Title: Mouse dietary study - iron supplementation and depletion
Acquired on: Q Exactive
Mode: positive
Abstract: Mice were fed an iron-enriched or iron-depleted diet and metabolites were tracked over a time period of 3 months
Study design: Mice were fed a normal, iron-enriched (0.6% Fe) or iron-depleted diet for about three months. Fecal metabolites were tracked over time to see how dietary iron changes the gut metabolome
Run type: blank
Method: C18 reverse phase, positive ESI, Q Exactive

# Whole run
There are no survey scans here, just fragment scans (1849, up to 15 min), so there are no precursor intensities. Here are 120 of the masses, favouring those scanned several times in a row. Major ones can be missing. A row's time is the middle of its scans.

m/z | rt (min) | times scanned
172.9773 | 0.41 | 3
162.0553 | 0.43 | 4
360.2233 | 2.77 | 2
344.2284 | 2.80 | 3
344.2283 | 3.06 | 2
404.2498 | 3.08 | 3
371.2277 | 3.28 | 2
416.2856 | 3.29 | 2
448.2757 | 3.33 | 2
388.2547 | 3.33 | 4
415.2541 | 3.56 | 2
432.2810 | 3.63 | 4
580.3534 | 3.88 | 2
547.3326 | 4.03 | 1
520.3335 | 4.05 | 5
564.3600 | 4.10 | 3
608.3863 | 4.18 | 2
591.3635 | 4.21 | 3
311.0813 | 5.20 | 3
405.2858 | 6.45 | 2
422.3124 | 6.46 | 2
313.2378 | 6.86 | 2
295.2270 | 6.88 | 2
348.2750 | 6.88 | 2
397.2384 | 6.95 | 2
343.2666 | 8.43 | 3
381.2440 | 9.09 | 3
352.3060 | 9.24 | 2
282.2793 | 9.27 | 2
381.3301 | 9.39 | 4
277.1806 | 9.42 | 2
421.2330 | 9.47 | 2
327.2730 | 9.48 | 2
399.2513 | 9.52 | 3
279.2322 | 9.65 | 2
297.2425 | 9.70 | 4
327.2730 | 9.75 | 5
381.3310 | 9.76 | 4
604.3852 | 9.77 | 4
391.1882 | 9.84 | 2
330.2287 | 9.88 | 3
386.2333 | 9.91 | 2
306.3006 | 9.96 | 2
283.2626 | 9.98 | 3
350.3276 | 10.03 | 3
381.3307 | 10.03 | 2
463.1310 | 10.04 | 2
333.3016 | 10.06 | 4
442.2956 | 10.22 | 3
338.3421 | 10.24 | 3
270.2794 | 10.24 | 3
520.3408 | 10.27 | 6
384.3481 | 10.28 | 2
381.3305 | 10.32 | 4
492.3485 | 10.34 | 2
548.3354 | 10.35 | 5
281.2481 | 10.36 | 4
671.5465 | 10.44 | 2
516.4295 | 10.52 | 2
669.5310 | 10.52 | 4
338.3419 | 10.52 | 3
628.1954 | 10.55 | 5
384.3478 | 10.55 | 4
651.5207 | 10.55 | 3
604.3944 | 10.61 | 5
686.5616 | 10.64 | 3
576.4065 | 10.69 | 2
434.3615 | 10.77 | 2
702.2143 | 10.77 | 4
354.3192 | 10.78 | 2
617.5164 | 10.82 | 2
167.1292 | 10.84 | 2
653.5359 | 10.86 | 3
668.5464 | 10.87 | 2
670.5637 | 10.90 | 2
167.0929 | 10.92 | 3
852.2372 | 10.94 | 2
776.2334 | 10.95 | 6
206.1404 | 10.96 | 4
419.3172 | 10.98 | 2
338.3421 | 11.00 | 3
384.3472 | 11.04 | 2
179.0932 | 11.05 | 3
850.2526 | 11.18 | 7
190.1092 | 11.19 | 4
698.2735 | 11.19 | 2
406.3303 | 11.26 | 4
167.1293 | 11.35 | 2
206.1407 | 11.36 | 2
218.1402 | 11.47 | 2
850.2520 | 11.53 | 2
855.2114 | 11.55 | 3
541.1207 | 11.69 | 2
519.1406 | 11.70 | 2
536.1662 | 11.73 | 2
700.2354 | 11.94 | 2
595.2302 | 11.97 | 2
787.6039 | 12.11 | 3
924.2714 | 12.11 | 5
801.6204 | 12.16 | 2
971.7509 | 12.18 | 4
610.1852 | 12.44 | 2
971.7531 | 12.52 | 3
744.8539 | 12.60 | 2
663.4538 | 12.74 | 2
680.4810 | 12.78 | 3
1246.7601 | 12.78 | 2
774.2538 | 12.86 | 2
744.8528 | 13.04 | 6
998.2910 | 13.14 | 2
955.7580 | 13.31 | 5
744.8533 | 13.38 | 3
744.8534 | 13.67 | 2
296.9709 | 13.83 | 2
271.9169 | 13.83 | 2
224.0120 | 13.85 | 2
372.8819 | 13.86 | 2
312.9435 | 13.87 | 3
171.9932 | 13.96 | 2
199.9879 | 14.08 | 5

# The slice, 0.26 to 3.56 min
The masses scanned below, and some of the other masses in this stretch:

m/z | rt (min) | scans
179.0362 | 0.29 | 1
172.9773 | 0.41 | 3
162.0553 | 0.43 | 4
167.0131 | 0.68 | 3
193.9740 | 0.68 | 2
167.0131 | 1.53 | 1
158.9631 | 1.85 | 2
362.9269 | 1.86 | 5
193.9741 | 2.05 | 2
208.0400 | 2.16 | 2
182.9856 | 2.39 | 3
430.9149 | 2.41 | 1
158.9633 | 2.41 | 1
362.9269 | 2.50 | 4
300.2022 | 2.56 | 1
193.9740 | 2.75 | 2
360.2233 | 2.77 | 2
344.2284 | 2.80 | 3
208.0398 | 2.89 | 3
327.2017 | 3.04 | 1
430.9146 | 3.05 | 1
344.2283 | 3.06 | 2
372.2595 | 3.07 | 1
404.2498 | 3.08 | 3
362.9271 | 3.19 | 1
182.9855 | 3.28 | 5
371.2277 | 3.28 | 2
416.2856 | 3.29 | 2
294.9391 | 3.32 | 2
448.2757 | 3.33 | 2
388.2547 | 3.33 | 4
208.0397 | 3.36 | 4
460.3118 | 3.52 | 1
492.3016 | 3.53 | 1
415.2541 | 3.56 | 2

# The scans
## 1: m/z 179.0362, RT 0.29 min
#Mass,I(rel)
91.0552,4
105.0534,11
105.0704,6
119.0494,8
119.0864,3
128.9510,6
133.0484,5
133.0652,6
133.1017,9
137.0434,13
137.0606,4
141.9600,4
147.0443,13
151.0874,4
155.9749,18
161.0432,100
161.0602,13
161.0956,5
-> No formula scored well. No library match.

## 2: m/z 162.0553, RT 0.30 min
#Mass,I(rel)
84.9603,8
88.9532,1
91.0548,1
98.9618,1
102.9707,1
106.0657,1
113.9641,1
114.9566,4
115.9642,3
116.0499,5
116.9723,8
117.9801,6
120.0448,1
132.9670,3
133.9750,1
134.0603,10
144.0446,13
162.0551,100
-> The ion is C9H8NO2+.

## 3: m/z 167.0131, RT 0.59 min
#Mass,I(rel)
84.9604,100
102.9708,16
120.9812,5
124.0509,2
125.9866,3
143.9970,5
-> Reads as inorganic or metal-containing ion. (p = 0.80)

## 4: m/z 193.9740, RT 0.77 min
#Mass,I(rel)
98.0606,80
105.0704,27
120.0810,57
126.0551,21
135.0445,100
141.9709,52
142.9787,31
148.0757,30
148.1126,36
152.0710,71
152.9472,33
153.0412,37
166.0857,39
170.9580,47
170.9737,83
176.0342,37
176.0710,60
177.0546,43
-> No formula scored well. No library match.

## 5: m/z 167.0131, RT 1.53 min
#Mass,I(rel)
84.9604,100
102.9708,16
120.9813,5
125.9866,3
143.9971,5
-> Reads as inorganic or metal-containing ion. (p = 0.80)

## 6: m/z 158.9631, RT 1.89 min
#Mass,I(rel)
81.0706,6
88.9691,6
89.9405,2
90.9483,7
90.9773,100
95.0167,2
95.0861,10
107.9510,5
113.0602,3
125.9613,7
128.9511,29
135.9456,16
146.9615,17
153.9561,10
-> Reads as salt cluster ion. (p = 0.80)

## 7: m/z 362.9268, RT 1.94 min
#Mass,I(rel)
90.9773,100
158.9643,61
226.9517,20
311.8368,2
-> Reads as salt cluster ion. (p = 0.80)

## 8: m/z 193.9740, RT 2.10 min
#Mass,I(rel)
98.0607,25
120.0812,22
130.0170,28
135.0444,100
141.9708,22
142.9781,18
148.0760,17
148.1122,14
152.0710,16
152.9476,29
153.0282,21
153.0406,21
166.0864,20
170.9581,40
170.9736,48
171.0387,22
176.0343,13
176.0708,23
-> Reads as inorganic or metal-containing ion. A better scan would help confirm this. (p = 0.78)

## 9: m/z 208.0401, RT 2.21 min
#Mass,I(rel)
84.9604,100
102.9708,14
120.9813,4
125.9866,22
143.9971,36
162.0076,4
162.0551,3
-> Likely calcium adduct ion: CaC7H10N3O2+. (p = 0.80)

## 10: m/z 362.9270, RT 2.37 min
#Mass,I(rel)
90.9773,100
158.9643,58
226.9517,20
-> Reads as salt cluster ion. (p = 0.80)

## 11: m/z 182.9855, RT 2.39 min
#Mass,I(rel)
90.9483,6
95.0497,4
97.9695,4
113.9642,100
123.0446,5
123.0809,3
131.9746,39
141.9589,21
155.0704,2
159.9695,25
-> Reads as inorganic or metal-containing ion. (p = 0.80)

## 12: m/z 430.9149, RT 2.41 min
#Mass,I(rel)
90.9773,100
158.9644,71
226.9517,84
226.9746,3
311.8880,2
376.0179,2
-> Reads as salt cluster ion. (p = 0.84)

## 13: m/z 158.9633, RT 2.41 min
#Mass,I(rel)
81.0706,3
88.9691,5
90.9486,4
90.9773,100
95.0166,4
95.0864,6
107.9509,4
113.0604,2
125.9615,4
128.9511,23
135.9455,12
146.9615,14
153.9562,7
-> Reads as salt cluster ion. (p = 0.80)

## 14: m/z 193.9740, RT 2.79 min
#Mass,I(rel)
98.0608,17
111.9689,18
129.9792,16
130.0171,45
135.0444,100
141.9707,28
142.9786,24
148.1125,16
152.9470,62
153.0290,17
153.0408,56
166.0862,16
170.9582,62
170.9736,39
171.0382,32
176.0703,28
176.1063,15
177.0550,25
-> Reads as inorganic or metal-containing ion. A better scan would help confirm this. (p = 0.78)

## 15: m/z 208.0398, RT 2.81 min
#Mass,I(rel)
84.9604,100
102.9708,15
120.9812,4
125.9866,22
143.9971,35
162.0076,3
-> Likely calcium adduct ion: CaC7H10N3O2+. (p = 0.80)

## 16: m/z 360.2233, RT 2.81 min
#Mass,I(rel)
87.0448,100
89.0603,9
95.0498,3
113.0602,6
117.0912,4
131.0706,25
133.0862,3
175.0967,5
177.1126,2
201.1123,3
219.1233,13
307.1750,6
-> Small ions: 131.0706 C6H11O3+, 113.0602 C6H9O2+, 89.0603 C4H9O2+, 87.0448 C4H7O2+. No formula scored well. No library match.

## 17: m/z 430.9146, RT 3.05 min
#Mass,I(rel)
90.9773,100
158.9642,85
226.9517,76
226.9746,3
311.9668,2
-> Reads as salt cluster ion. (p = 0.84)

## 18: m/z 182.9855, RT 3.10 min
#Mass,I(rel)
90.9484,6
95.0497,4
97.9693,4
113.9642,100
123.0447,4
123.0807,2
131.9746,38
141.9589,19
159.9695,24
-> Reads as inorganic or metal-containing ion. (p = 0.80)

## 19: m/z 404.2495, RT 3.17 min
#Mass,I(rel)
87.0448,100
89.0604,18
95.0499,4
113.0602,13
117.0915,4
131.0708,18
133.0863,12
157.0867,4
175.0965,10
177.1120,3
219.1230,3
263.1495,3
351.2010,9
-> Best ion formula, uncertain: C16H38NO10+. The call may need more than this one scan. (p = 0.55).
Annotated peaks:
  175.0965 C8H15O4+
  133.0863 C6H13O3+
  131.0708 C6H11O3+
  113.0602 C6H9O2+
  89.0604 C4H9O2+
  87.0448 C4H7O2+

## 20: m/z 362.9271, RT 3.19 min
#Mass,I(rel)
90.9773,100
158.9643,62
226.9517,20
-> Reads as salt cluster ion. (p = 0.80)

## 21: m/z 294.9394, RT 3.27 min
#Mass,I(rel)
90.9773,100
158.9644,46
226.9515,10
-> Reads as salt cluster ion. (p = 0.80)

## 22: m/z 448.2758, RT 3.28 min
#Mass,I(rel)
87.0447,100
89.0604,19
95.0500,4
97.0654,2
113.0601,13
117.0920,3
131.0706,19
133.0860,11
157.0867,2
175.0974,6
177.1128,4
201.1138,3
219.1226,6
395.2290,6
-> Best ion formula, uncertain: C18H42NO11+. (p = 0.66).
Annotated peaks:
  395.2290 C18H35O9+ (2 H2O + NH3 lost)
  219.1226 C10H19O5+
  175.0974 C8H15O4+
  133.0860 C6H13O3+
  131.0706 C6H11O3+
  113.0601 C6H9O2+
  89.0604 C4H9O2+
  87.0447 C4H7O2+

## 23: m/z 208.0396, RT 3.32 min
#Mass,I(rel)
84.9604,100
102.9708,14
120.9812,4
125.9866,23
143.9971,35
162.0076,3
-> Likely calcium adduct ion: CaC7H10N3O2+. (p = 0.80)

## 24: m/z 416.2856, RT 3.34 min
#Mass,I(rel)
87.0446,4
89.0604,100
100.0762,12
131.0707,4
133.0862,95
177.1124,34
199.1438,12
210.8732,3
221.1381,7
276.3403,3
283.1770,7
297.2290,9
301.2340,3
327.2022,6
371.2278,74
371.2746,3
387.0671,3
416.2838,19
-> Likely formula C18H38O9 ([M+NH4]+, ion C18H42NO9+). (p = 0.82).
Possible structures for C18H38O9 [M+NH4]+ (probability):
  41% 3,6,9,12,15,18,21,24-octaoxahexacosan-1-ol, CCOCCOCCOCCOCCOCCOCCOCCOCCO
  59% not listed
Annotated peaks:
  416.2838 precursor
  371.2278 C16H35O9+ (C2H7N lost)
  327.2022 C14H31O8+ (C4H11NO lost)
  283.1770 C12H27O7+
  177.1124 C8H17O4+
  133.0862 C6H13O3+
  131.0707 C6H11O3+
  89.0604 C4H9O2+

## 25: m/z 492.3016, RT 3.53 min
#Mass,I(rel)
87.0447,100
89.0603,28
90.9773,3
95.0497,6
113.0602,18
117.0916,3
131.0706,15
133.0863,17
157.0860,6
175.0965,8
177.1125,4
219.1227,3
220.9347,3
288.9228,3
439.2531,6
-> Tentatively OCCOCCOCCOCCOCCOOCCOCCOCCOCCOCCO or a related isomer (C20H42O12, [M+NH4]+). (p = 0.52).
Possible structures for C20H42O12 [M+NH4]+ (probability):
  20% OCCOCCOCCOCCOCCOOCCOCCOCCOCCOCCO
  80% not listed
Annotated peaks:
  177.1125 C8H17O4+
  175.0965 C8H15O4+
  157.0860 C8H13O3+
  133.0863 C6H13O3+
  131.0706 C6H11O3+
  113.0602 C6H9O2+
  95.0497 C6H7O+
  89.0603 C4H9O2+
  87.0447 C4H7O2+

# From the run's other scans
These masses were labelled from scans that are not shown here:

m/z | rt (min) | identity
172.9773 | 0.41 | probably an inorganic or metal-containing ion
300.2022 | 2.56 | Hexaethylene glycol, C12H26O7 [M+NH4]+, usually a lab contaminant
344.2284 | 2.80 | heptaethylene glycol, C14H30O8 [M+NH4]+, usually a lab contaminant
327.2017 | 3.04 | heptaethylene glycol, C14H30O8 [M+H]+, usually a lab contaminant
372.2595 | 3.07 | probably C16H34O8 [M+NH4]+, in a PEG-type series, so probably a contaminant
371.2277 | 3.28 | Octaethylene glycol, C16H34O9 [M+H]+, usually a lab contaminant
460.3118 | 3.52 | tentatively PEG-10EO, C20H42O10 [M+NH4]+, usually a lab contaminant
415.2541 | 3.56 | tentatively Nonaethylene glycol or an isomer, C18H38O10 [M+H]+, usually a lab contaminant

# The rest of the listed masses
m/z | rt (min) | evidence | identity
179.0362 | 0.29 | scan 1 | unknown
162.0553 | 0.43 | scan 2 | probably C9H8NO2+
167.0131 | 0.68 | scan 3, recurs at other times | probably an inorganic or metal-containing ion (perhaps background, or a peak's tail)
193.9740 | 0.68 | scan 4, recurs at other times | unknown (perhaps background, or a peak's tail)
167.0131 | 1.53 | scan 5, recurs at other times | probably an inorganic or metal-containing ion (perhaps background, or a peak's tail)
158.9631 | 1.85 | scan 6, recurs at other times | probably a salt cluster ion (perhaps background, or a peak's tail)
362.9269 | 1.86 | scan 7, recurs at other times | probably a salt cluster ion (perhaps background, or a peak's tail)
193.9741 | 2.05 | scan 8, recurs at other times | probably an inorganic or metal-containing ion (perhaps background, or a peak's tail)
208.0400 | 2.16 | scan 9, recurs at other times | probably a calcium adduct ion (perhaps background, or a peak's tail)
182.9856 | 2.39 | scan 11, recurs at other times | probably an inorganic or metal-containing ion (perhaps background, or a peak's tail)
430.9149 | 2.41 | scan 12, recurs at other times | probably a salt cluster ion (perhaps background, or a peak's tail)
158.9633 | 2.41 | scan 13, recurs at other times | probably a salt cluster ion (perhaps background, or a peak's tail)
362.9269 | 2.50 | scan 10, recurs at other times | probably a salt cluster ion (perhaps background, or a peak's tail)
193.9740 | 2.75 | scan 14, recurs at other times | probably an inorganic or metal-containing ion (perhaps background, or a peak's tail)
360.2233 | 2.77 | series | probably a PEG-type polymer or detergent, one of a series 44.026 Da apart in neutral mass
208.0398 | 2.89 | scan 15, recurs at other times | probably a calcium adduct ion (perhaps background, or a peak's tail)
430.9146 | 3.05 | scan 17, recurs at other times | probably a salt cluster ion (perhaps background, or a peak's tail)
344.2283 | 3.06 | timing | probably [M+NH4]+ of the molecule that gives 327.2017 (heptaethylene glycol), usually a lab contaminant
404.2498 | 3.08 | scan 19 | tentatively C16H38NO10+, in a PEG-type series, so probably a contaminant
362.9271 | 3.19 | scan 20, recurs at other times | probably a salt cluster ion (perhaps background, or a peak's tail)
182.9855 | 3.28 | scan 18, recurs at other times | probably an inorganic or metal-containing ion (perhaps background, or a peak's tail)
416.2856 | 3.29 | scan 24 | probably C18H38O9 [M+NH4]+, in a PEG-type series, so probably a contaminant
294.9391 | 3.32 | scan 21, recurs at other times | probably a salt cluster ion (perhaps background, or a peak's tail)
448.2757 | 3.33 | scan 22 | tentatively C18H42NO11+, in a PEG-type series, so probably a contaminant
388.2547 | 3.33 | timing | probably [M+NH4]+ of the molecule that gives 371.2277 (Octaethylene glycol), usually a lab contaminant
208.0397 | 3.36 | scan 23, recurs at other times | probably a calcium adduct ion (perhaps background, or a peak's tail)
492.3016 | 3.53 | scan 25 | tentatively OCCOCCOCCOCCOCCOOCCOCCOCCOCCOCCO or an isomer, C20H42O12 [M+NH4]+, usually a lab contaminant

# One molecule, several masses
- At 3.04 min, 2 masses probably come from one molecule, heptaethylene glycol (C14H30O8), usually a lab contaminant: 327.2017 [M+H]+ and 344.2283 [M+NH4]+.
- At 3.28 min, 2 masses probably come from one molecule, Octaethylene glycol (C16H34O9), usually a lab contaminant: 371.2277 [M+H]+ and 388.2547 [M+NH4]+.